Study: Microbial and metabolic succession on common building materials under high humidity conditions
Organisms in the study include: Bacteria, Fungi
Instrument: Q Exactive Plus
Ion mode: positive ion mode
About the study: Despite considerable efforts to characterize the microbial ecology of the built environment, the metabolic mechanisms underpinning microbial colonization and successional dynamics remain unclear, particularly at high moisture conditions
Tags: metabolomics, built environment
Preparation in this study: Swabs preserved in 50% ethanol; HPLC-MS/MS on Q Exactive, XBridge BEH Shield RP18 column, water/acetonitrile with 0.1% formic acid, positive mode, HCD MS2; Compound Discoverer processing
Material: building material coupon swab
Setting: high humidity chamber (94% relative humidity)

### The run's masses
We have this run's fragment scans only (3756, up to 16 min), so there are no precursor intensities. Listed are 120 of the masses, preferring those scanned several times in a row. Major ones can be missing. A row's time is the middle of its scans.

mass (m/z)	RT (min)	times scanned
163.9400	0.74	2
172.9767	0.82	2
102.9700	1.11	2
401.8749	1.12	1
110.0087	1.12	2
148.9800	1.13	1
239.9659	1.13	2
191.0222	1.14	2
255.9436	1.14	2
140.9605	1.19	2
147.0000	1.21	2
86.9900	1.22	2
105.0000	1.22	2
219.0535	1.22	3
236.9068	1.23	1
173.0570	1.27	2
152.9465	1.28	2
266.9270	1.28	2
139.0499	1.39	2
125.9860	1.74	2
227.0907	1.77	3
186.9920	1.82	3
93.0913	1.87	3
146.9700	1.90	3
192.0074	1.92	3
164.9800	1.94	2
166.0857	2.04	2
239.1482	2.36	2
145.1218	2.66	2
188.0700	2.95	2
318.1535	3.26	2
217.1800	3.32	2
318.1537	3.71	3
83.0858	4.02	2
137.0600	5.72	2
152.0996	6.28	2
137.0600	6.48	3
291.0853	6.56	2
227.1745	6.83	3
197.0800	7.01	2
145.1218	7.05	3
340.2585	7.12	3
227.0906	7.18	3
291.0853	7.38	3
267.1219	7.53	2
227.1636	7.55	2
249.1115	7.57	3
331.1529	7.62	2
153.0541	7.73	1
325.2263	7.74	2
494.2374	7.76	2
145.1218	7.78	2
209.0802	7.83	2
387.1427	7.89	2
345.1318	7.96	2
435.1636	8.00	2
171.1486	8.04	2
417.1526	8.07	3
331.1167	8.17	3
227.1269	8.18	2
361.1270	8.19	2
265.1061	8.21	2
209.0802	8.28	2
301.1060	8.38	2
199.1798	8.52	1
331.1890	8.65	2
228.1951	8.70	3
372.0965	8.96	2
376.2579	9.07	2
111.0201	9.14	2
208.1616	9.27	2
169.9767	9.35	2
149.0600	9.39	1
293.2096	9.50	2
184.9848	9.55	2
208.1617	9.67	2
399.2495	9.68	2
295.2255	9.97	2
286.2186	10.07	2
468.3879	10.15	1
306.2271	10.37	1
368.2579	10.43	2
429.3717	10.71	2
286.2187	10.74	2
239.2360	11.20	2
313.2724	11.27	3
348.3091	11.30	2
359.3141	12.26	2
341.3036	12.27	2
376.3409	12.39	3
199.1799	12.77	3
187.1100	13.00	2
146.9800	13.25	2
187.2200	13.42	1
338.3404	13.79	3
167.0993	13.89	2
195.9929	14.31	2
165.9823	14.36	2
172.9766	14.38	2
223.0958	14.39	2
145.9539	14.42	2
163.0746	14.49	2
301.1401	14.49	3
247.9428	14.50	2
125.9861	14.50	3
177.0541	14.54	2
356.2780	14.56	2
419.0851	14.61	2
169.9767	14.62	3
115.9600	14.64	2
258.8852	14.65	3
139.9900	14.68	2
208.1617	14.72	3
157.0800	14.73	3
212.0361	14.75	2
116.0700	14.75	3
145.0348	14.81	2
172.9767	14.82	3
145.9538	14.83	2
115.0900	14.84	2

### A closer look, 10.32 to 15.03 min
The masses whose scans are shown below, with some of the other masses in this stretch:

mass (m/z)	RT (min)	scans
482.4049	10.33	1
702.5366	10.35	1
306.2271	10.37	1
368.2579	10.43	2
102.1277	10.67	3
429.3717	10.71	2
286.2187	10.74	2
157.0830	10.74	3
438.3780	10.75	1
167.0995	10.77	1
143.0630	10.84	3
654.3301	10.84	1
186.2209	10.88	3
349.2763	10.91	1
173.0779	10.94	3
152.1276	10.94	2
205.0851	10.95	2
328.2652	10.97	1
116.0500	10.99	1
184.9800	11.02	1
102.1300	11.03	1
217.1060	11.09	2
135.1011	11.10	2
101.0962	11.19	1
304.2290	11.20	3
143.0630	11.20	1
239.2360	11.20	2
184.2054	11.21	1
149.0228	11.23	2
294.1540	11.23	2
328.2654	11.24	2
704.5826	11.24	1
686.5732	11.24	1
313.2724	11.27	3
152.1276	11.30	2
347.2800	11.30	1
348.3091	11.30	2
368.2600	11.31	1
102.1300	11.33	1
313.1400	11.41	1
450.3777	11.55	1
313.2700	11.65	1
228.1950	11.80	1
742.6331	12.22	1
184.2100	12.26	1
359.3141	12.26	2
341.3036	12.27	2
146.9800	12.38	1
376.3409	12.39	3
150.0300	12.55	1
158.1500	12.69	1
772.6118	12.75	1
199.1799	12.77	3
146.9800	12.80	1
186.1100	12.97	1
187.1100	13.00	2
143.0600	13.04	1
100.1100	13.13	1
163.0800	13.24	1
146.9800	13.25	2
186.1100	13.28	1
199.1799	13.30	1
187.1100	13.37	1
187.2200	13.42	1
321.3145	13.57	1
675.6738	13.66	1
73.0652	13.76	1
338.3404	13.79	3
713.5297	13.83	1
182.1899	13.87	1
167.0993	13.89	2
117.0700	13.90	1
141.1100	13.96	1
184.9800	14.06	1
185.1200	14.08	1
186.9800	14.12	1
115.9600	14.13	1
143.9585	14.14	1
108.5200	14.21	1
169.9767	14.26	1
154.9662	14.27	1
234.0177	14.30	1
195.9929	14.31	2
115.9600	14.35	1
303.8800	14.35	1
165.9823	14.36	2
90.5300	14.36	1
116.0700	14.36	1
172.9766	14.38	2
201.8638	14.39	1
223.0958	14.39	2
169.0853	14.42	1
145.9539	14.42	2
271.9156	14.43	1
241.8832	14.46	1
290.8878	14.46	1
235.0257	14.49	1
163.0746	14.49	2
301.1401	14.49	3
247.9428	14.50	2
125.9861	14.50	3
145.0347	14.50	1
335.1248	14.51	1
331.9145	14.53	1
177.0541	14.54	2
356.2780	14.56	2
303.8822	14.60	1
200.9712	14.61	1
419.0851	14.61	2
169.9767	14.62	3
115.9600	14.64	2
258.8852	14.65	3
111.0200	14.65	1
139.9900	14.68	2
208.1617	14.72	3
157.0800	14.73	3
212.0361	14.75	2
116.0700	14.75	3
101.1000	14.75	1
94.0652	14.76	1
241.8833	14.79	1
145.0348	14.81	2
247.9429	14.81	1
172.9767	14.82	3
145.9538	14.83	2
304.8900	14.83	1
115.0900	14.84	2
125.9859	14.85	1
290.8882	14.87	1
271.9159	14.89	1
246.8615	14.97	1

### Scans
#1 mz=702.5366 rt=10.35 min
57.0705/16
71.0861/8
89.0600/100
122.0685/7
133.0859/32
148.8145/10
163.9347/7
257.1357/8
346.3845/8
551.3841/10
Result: Ion C35H76NO12+, likely [M+NH4]+ of C35H72O12; structure open. A better scan would help confirm this. Confidence 0.85.
Peak assignments: m/z 133.0859 C6H13O3+ | m/z 89.0600 C4H9O2+ | m/z 71.0861 C5H11+ | m/z 57.0705 C4H9+
Ranked candidates for C35H72O12 [M+NH4]+: 0.26 CCCCCCCCCCCCCOCCOCCOCCOCCOCCOCCOCCOCCOCCOCCOCCO | 0.07 CC(C)CCCCCCCCCCOCCOCCOCCOCCOCCOCCOCCOCCOCCOCCOCCO | 0.67 none of these

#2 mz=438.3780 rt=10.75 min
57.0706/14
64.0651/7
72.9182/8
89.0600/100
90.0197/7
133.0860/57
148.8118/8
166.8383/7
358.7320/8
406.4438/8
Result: Ion C23H52NO6+, likely [M+NH4]+ of C23H48O6; structure open. Confidence 0.92. Likely class: Organooxygen compounds. A better scan would help confirm this.
Peak assignments: m/z 57.0706 C4H9+

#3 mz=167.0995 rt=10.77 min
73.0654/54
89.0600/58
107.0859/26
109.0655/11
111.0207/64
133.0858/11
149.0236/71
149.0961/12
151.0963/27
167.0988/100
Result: No confident match or formula.

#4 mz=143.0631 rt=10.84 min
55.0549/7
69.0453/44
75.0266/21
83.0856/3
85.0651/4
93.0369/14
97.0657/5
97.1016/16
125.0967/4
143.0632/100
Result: Ion formula probably C6H11N2S+. This spectrum alone may not be enough to confirm it. Confidence 0.74.
Peak assignments: m/z 143.0632 C6H11N2S+ precursor | m/z 83.0856 C6H11+ (loss of N2S) | m/z 75.0266 C3H7S+ (loss of C3H4N2) | m/z 69.0453 C3H5N2+ (loss of C3H6S) | m/z 55.0549 C4H7+ (loss of C2H4N2S)
Ranked candidates for C6H10N2S [M+H]+: 0.26 3-imidazol-1-ylpropane-1-thiol, SCCCn1ccnc1 | 0.74 none of these

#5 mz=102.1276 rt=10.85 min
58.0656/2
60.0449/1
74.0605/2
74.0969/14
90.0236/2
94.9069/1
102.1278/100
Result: Likely Triethylamine, CCN(CC)CC (C6H15N, [M+H]+). Confidence 0.80. Likely class: Organonitrogen compounds.
Peak assignments: m/z 102.1278 C6H16N+ precursor | m/z 74.0969 C4H12N+ (loss of C2H4) | m/z 58.0656 C3H8N+ (loss of C3H8)
Ranked candidates for C6H15N [M+H]+: 0.80 Triethylamine, CCN(CC)CC | 0.20 none of these

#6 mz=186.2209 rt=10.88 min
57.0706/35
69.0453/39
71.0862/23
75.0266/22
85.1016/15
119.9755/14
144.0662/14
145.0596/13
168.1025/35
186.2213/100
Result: The ion is C12H28N+.

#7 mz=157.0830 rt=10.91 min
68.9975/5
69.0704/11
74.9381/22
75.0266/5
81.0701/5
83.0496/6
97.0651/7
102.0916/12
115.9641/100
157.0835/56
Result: The ion is C6H14NaO3+. This ion alone may not settle the call. Some main peaks are unassigned, so the spectrum may be mixed.

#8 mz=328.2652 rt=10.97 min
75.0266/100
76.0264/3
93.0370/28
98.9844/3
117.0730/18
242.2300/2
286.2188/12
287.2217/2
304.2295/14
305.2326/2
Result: Losses from the precursor: C3H6 to 286.2188. Formula candidates: C19H38NOS+ 0.32.

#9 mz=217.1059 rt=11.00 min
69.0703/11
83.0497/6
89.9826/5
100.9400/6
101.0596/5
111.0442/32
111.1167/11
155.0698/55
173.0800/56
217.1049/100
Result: Formula candidates: C10H17O5+ 0.84. If right, neutral C10H16O5, [M+H]+. Under C10H17O5+: peaks explained: 173.0800 C8H13O4+, 155.0698 C8H11O3+, 111.1167 C8H15+, 111.0442 C6H7O2+, 101.0596 C5H9O2+, 83.0497 C5H7O+, 69.0703 C5H9+.

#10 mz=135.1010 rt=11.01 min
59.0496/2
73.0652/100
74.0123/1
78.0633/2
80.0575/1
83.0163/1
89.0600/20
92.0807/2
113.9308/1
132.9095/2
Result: Likely 2-(2-Ethoxyethoxy)ethanol, CCOCCOCCO (C6H14O3, [M+H]+). Confidence 0.80. Likely class: Organooxygen compounds.
Peak assignments: m/z 89.0600 C4H9O2+ (loss of C2H6O) | m/z 73.0652 C4H9O+ (*CCOCC)
Ranked candidates for C6H14O3 [M+H]+: 0.80 2-(2-Ethoxyethoxy)ethanol, CCOCCOCCO | 0.20 none of these

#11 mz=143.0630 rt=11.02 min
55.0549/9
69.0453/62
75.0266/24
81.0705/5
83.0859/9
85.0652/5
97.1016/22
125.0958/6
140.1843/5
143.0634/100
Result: Ion formula probably C6H11N2S+. A better scan would help confirm this. Confidence 0.88.
Peak assignments: m/z 143.0634 C6H11N2S+ precursor | m/z 83.0859 C6H11+ (loss of N2S) | m/z 81.0705 C6H9+ (loss of H2N2S) | m/z 75.0266 C3H7S+ (loss of C3H4N2) | m/z 69.0453 C3H5N2+ (loss of C3H6S) | m/z 55.0549 C4H7+ (loss of C2H4N2S)
Ranked candidates for C6H10N2S [M+H]+: 0.39 3-imidazol-1-ylpropane-1-thiol, SCCCn1ccnc1 | 0.61 none of these

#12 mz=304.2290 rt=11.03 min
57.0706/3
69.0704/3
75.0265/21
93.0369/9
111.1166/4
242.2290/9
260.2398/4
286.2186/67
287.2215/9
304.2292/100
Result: Losses from the precursor: H2O to 286.2186. Small ions: 111.1166 C8H15+. Formula candidates: C16H34NO2S+ 0.40.

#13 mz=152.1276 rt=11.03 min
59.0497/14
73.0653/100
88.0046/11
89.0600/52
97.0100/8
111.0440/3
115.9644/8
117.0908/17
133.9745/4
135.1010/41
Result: Likely 2-(2-Ethoxyethoxy)ethanol, CCOCCOCCO (C6H14O3, [M+NH4]+). Confidence 0.80.
Peak assignments: m/z 135.1010 C6H15O3+ (loss of NH3) | m/z 117.0908 C6H13O2+ (loss of H2O + NH3) | m/z 89.0600 C4H9O2+ | m/z 73.0653 C4H9O+ (*CCOCC) | m/z 59.0497 C3H7O+
Ranked candidates for C6H14O3 [M+NH4]+: 0.80 2-(2-Ethoxyethoxy)ethanol, CCOCCOCCO | 0.20 none of these

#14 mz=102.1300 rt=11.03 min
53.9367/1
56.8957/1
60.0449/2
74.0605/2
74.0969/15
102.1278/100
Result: Ion C6H16N+, likely [M+H]+ of C6H15N; structure open. Confidence 0.89.
Peak assignments: m/z 102.1278 C6H16N+ precursor | m/z 74.0969 C4H12N+ (loss of C2H4)
Ranked candidates for C6H15N [M+H]+: 0.24 Triethylamine, CCN(CC)CC | 0.03 hexylamine, CCCCCCN | 0.73 none of these

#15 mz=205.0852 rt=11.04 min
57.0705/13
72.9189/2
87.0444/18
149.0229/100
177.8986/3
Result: The ion is C12H13O3+. Confidence 1.00.
Peak assignments: m/z 149.0229 C8H5O3+ (loss of C4H8) | m/z 87.0444 C4H7O2+ | m/z 57.0705 C4H9+

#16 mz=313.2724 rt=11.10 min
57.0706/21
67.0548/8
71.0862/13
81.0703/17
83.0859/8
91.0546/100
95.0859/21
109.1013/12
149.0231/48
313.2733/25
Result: A weak lead: MG 16:0, C19H38O4, [M+H-H2O]+. Confidence 0.57.
Peak assignments: m/z 313.2733 C19H37O3+ precursor | m/z 109.1013 C8H13+ | m/z 95.0859 C7H11+ | m/z 91.0546 C7H7+ | m/z 83.0859 C6H11+ | m/z 81.0703 C6H9+ | m/z 71.0862 C5H11+ | m/z 67.0548 C5H7+ | m/z 57.0706 C4H9+

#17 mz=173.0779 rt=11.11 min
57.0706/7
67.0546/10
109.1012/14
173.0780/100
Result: Ion formula probably C6H14NaO4+. Confidence 0.51.
Peak assignments: m/z 173.0780 C6H14NaO4+ precursor | m/z 67.0546 C5H7+ | m/z 57.0706 C4H9+
Ranked candidates for C6H14O4 [M+Na]+: 0.34 Triethylene glycol, OCCOCCOCCO | 0.66 none of these

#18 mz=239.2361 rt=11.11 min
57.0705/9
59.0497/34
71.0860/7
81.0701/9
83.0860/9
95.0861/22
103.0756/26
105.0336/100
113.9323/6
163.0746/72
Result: The ion is C16H31O+.

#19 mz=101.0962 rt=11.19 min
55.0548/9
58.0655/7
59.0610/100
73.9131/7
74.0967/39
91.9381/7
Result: Ion formula probably C6H13O+. A better scan would help confirm this. Some main peaks are unassigned, so the spectrum may be mixed.

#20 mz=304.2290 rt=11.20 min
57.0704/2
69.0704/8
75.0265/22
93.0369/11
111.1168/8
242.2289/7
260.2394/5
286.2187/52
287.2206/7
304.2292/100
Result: Losses from the precursor: H2O to 286.2187. Small ions: 111.1168 C8H15+, 69.0704 C5H9+. Formula candidates: C16H34NO2S+ 0.40.

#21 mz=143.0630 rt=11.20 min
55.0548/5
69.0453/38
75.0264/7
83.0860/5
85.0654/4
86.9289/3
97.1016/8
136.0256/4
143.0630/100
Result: Ion C6H11N2S+, likely [M+H]+ of C6H10N2S; structure open. A better scan would help confirm this. Confidence 0.80.
Peak assignments: m/z 143.0630 C6H11N2S+ precursor | m/z 83.0860 C6H11+ (loss of N2S) | m/z 75.0264 C3H7S+ (loss of C3H4N2) | m/z 69.0453 C3H5N2+ (loss of C3H6S) | m/z 55.0548 C4H7+ (loss of C2H4N2S)
Ranked candidates for C6H10N2S [M+H]+: 0.30 3-imidazol-1-ylpropane-1-thiol, SCCCn1ccnc1 | 0.70 none of these

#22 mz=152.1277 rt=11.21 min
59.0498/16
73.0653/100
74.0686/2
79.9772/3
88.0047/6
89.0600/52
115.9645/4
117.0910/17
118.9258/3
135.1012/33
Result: Likely 2-(2-Ethoxyethoxy)ethanol, CCOCCOCCO (C6H14O3, [M+NH4]+). Confidence 0.81.
Peak assignments: m/z 135.1012 C6H15O3+ (loss of NH3) | m/z 117.0910 C6H13O2+ (loss of H2O + NH3) | m/z 89.0600 C4H9O2+ | m/z 73.0653 C4H9O+ (*CCOCC) | m/z 59.0498 C3H7O+
Ranked candidates for C6H14O3 [M+NH4]+: 0.81 2-(2-Ethoxyethoxy)ethanol, CCOCCOCCO | 0.19 none of these

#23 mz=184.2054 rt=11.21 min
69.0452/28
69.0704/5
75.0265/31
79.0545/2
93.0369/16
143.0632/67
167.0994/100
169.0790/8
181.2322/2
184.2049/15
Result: Ion formula probably C12H26N+. Some main peaks are unassigned, so the spectrum may be mixed.

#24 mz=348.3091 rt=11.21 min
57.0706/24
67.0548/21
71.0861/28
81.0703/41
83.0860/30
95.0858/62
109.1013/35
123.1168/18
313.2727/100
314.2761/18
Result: Comes out with scan 16, and together they fit one molecule, C19H38O4, as [M+H-H2O]+ there and [M+NH4]+ here. [M+NH4]+ of C19H38O4. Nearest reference: MG 16:0; the fit is partial. Branching and the place of the chain on the backbone are not determined.
Peak assignments: m/z 313.2727 C19H37O3+ (loss of H2O + NH3) | m/z 123.1168 C9H15+ | m/z 109.1013 C8H13+ | m/z 95.0858 C7H11+ | m/z 83.0860 C6H11+ | m/z 81.0703 C6H9+ | m/z 71.0861 C5H11+

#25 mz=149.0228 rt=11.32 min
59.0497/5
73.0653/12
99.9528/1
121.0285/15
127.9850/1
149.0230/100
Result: The ion is C8H5O3+.

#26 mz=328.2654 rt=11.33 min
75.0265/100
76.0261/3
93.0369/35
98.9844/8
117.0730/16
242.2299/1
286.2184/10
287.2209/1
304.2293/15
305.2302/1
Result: Formula candidates: C19H38NOS+ 0.16.

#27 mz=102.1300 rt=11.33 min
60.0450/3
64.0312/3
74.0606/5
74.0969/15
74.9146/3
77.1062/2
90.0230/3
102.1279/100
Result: Small ions: 74.0969 C4H12N+.

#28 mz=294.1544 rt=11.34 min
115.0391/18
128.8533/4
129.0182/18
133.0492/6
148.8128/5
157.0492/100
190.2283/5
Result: Likely Triethyl citrate, CCOC(=O)CC(O)(CC(=O)OCC)C(=O)OCC (C12H20O7, [M+NH4]+). Confidence 0.87.
Peak assignments: m/z 157.0492 C7H9O4+ | m/z 133.0492 C5H9O4+ | m/z 129.0182 C5H5O4+ | m/z 115.0391 C5H7O3+
Ranked candidates for C12H20O7 [M+NH4]+: 0.87 Triethyl citrate, CCOC(=O)CC(O)(CC(=O)OCC)C(=O)OCC | 0.13 none of these

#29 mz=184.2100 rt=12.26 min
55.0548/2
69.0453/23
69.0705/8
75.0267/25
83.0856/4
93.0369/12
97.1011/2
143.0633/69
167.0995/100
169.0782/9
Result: Not annotated.

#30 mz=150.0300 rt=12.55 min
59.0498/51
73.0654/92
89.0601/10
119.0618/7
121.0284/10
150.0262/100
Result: Not annotated.

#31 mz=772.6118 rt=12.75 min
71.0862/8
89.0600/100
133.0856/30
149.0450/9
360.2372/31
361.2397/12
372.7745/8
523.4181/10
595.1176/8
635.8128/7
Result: Ion formula probably C40H86NO12+. Confidence 0.69.
Peak assignments: m/z 523.4181 C28H59O8+ | m/z 360.2372 C18H34NO6+ | m/z 149.0450 C5H9O5+ | m/z 133.0856 C6H13O3+ | m/z 89.0600 C4H9O2+ | m/z 71.0862 C5H11+

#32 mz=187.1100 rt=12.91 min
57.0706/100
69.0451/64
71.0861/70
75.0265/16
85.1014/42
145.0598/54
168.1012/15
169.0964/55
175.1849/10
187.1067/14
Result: Ion C8H15N2O3+, likely [M+H]+ of C8H14N2O3; structure open. Confidence 0.86.
Peak assignments: m/z 187.1067 C8H15N2O3+ precursor | m/z 169.0964 C8H13N2O2+ (loss of H2O) | m/z 145.0598 C5H9N2O3+ (loss of C3H6) | m/z 85.1014 C6H13+ | m/z 71.0861 C5H11+ | m/z 69.0451 C3H5N2+ | m/z 57.0706 C4H9+

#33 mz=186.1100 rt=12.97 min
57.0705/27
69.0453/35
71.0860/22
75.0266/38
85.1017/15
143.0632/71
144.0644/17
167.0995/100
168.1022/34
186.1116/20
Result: Ion C9H16NO3+, likely [M+H]+ of C9H15NO3; structure open.

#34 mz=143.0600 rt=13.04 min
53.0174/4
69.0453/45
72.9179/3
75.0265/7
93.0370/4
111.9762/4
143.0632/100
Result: Small ions: 69.0453 C3H5N2+. Formula candidates: C9H7N2+ 0.64. If right, neutral C9H6N2, [M+H]+.

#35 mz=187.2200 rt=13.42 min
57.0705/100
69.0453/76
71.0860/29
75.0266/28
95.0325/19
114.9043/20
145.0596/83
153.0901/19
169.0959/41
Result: Unknown.

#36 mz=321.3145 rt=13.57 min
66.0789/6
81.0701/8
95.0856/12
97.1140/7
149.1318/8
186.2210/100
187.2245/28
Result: Ion formula probably C22H41O+. A better scan would help confirm this. Some main peaks are unassigned, so the spectrum may be mixed.

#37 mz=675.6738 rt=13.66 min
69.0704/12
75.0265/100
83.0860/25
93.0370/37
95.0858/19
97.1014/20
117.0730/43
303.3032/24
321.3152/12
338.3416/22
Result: The ion is C44H87N2O2+. A better scan would help confirm this.

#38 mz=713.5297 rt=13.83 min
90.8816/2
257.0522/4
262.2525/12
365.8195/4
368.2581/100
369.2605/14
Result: Formula candidates: C39H73N2O9+ 0.09.

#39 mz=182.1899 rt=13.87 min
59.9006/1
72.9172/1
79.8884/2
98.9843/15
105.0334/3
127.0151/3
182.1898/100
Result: Ion formula probably C12H24N+.

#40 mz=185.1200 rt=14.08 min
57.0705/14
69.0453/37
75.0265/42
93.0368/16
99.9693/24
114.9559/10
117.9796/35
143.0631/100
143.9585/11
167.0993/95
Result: Not annotated.

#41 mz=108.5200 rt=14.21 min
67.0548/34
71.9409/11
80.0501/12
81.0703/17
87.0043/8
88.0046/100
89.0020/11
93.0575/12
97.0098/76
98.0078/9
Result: Unknown.

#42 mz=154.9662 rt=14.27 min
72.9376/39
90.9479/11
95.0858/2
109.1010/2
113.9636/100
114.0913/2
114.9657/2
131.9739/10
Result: Likely inorganic or metal-containing ion. Confidence 0.80.

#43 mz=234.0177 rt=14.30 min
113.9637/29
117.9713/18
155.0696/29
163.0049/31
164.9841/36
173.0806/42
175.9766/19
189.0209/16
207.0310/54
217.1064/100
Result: Probably not a sample metabolite as such: iron adduct ion, FeC7H14O5+. Confidence 0.87.

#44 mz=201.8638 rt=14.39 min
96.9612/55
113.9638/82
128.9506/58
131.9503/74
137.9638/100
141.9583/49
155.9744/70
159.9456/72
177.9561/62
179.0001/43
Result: Likely inorganic or metal-containing ion. Confidence 0.65.

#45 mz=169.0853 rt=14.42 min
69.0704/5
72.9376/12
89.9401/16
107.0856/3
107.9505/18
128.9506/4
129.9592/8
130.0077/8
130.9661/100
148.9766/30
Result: Ion formula probably C9H13O3+. This spectrum alone may not be enough to confirm it. Some main peaks are unassigned, so the spectrum may be mixed.

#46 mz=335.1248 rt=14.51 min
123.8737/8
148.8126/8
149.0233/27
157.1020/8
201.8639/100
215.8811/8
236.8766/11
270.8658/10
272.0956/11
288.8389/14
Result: The ion is C19H20NaO4+. This ion alone may not settle the call. Some main peaks are unassigned, so the spectrum may be mixed.

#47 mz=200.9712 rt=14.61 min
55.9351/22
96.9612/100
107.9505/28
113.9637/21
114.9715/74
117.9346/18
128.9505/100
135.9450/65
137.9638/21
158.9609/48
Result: Likely inorganic or metal-containing ion. Confidence 0.80.

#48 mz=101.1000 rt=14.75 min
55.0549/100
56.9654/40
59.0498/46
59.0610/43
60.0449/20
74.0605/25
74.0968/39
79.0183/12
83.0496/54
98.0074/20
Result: Not annotated.

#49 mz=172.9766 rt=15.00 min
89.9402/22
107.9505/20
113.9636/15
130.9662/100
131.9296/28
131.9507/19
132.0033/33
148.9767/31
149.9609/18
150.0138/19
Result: Likely inorganic or metal-containing ion. Confidence 0.80.

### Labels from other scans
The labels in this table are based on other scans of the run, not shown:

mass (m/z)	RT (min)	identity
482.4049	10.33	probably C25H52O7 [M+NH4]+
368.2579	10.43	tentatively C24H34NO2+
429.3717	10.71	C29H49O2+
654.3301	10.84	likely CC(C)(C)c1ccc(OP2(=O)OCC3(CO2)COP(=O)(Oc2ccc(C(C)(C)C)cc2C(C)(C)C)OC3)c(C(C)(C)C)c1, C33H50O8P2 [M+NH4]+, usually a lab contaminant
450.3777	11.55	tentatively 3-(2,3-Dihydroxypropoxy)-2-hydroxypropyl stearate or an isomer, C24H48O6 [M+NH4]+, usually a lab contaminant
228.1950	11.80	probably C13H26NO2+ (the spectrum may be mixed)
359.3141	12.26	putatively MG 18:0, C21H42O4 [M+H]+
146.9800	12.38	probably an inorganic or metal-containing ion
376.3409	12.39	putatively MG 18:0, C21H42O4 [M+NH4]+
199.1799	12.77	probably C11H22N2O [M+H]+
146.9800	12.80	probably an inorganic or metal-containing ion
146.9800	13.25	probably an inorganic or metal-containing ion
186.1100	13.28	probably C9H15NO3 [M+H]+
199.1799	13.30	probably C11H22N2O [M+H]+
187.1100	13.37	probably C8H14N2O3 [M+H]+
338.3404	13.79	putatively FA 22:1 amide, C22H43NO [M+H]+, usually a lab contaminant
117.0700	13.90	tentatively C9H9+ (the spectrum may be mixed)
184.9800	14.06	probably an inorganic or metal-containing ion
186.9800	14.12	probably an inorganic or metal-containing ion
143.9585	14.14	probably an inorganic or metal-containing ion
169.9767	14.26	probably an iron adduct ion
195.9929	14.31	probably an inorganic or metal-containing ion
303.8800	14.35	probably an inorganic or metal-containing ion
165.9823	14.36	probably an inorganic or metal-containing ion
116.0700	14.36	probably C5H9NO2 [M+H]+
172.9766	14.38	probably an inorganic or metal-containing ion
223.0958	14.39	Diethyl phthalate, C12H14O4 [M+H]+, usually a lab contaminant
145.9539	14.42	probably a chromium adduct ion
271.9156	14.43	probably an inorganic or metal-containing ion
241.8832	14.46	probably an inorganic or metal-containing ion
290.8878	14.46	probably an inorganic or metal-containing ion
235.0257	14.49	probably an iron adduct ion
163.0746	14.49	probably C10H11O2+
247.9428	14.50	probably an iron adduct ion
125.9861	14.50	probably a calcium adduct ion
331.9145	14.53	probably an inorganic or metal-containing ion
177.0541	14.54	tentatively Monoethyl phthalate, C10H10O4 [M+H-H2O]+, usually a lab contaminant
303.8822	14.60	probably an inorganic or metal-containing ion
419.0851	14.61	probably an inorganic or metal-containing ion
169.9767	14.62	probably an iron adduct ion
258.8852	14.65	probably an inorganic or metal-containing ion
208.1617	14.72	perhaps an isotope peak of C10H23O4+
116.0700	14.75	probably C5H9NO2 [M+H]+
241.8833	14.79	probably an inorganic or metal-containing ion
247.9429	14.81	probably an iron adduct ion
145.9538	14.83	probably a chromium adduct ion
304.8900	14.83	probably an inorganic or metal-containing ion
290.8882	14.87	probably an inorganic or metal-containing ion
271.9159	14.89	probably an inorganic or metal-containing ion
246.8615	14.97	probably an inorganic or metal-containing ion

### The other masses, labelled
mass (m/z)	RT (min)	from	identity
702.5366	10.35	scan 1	probably C35H72O12 [M+NH4]+
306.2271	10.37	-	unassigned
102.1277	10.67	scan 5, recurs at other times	likely Triethylamine, C6H15N [M+H]+, usually a lab contaminant (perhaps background, or a peak's tail)
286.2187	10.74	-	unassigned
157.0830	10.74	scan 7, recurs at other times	probably C6H14NaO3+ (the spectrum may be mixed) (perhaps background, or a peak's tail)
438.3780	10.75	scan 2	probably C23H48O6 [M+NH4]+
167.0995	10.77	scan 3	unassigned
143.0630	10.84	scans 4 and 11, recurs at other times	tentatively C6H11N2S+ (perhaps background, or a peak's tail)
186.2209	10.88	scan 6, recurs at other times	probably C12H28N+ (perhaps background, or a peak's tail)
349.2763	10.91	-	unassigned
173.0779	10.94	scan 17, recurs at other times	tentatively C6H14NaO4+ (perhaps background, or a peak's tail)
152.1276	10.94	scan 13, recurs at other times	likely 2-(2-Ethoxyethoxy)ethanol, C6H14O3 [M+NH4]+, usually a lab contaminant (perhaps background, or a peak's tail)
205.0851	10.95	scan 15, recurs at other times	C12H13O3+ (perhaps background, or a peak's tail)
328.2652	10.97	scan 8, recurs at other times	unassigned (perhaps background, or a peak's tail)
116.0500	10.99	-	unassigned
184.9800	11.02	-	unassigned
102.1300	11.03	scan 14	probably C6H15N [M+H]+
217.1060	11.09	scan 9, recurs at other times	unassigned (perhaps background, or a peak's tail)
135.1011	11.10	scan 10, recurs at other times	likely 2-(2-Ethoxyethoxy)ethanol, C6H14O3 [M+H]+, usually a lab contaminant (perhaps background, or a peak's tail)
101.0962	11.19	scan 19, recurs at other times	tentatively C6H13O+ (the spectrum may be mixed) (perhaps background, or a peak's tail)
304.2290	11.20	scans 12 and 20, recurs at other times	unassigned (perhaps background, or a peak's tail)
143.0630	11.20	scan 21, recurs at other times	probably C6H10N2S [M+H]+ (perhaps background, or a peak's tail)
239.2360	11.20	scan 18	probably C16H31O+
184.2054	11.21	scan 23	tentatively C12H26N+ (the spectrum may be mixed)
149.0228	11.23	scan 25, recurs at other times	probably C8H5O3+ (perhaps background, or a peak's tail)
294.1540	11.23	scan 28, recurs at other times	likely Triethyl citrate, C12H20O7 [M+NH4]+, usually a lab contaminant (perhaps background, or a peak's tail)
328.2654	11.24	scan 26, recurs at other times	unassigned (perhaps background, or a peak's tail)
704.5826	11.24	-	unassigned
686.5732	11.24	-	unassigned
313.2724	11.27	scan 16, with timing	probably [M+H-H2O]+ of the molecule that gives 348.3091 (tentatively MG 16:0 or an isomer)
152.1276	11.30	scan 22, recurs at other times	likely 2-(2-Ethoxyethoxy)ethanol, C6H14O3 [M+NH4]+, usually a lab contaminant (perhaps background, or a peak's tail)
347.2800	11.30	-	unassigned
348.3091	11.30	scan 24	tentatively MG 16:0 or an isomer, C19H38O4 [M+NH4]+
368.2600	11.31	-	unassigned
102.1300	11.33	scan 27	unassigned
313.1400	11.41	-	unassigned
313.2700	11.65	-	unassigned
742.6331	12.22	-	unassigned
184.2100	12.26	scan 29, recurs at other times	unassigned (perhaps background, or a peak's tail)
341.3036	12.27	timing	probably [M+H-H2O]+ of the molecule that gives 359.3141 (putatively MG 18:0)
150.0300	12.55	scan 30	unassigned
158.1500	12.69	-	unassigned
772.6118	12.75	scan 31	tentatively C40H86NO12+
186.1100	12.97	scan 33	probably C9H15NO3 [M+H]+
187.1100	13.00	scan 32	probably C8H14N2O3 [M+H]+
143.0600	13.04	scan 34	unassigned
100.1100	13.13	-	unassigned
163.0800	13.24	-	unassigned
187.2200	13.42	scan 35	unassigned
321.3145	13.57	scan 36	tentatively C22H41O+ (the spectrum may be mixed)
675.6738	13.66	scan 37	probably C44H87N2O2+
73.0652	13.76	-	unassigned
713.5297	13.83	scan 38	unassigned
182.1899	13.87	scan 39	tentatively C12H24N+
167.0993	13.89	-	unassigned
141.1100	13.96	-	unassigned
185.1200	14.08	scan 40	unassigned
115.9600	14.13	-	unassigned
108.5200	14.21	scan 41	unassigned
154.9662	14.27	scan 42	probably an inorganic or metal-containing ion
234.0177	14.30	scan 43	probably an iron adduct ion
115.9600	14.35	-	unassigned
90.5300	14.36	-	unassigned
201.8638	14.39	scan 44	probably an inorganic or metal-containing ion
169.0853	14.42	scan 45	tentatively C9H13O3+ (the spectrum may be mixed)
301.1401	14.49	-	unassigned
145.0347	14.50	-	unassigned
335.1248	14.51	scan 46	probably C19H20NaO4+ (the spectrum may be mixed)
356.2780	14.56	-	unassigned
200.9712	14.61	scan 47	probably an inorganic or metal-containing ion
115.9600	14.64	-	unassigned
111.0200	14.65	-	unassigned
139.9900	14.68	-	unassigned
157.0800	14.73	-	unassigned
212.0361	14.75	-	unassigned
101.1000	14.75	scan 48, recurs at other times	unassigned (perhaps background, or a peak's tail)
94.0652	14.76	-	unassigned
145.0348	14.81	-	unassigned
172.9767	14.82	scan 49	probably an inorganic or metal-containing ion
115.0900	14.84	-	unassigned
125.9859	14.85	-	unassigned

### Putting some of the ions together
- At 11.30 min, 2 masses probably come from one molecule, tentatively MG 16:0 or an isomer (C19H38O4): 348.3091 [M+NH4]+ and 313.2724 [M+H-H2O]+.
- At 12.26 min, 2 masses probably come from one molecule, putatively MG 18:0 (C21H42O4): 359.3141 [M+H]+ and 341.3036 [M+H-H2O]+.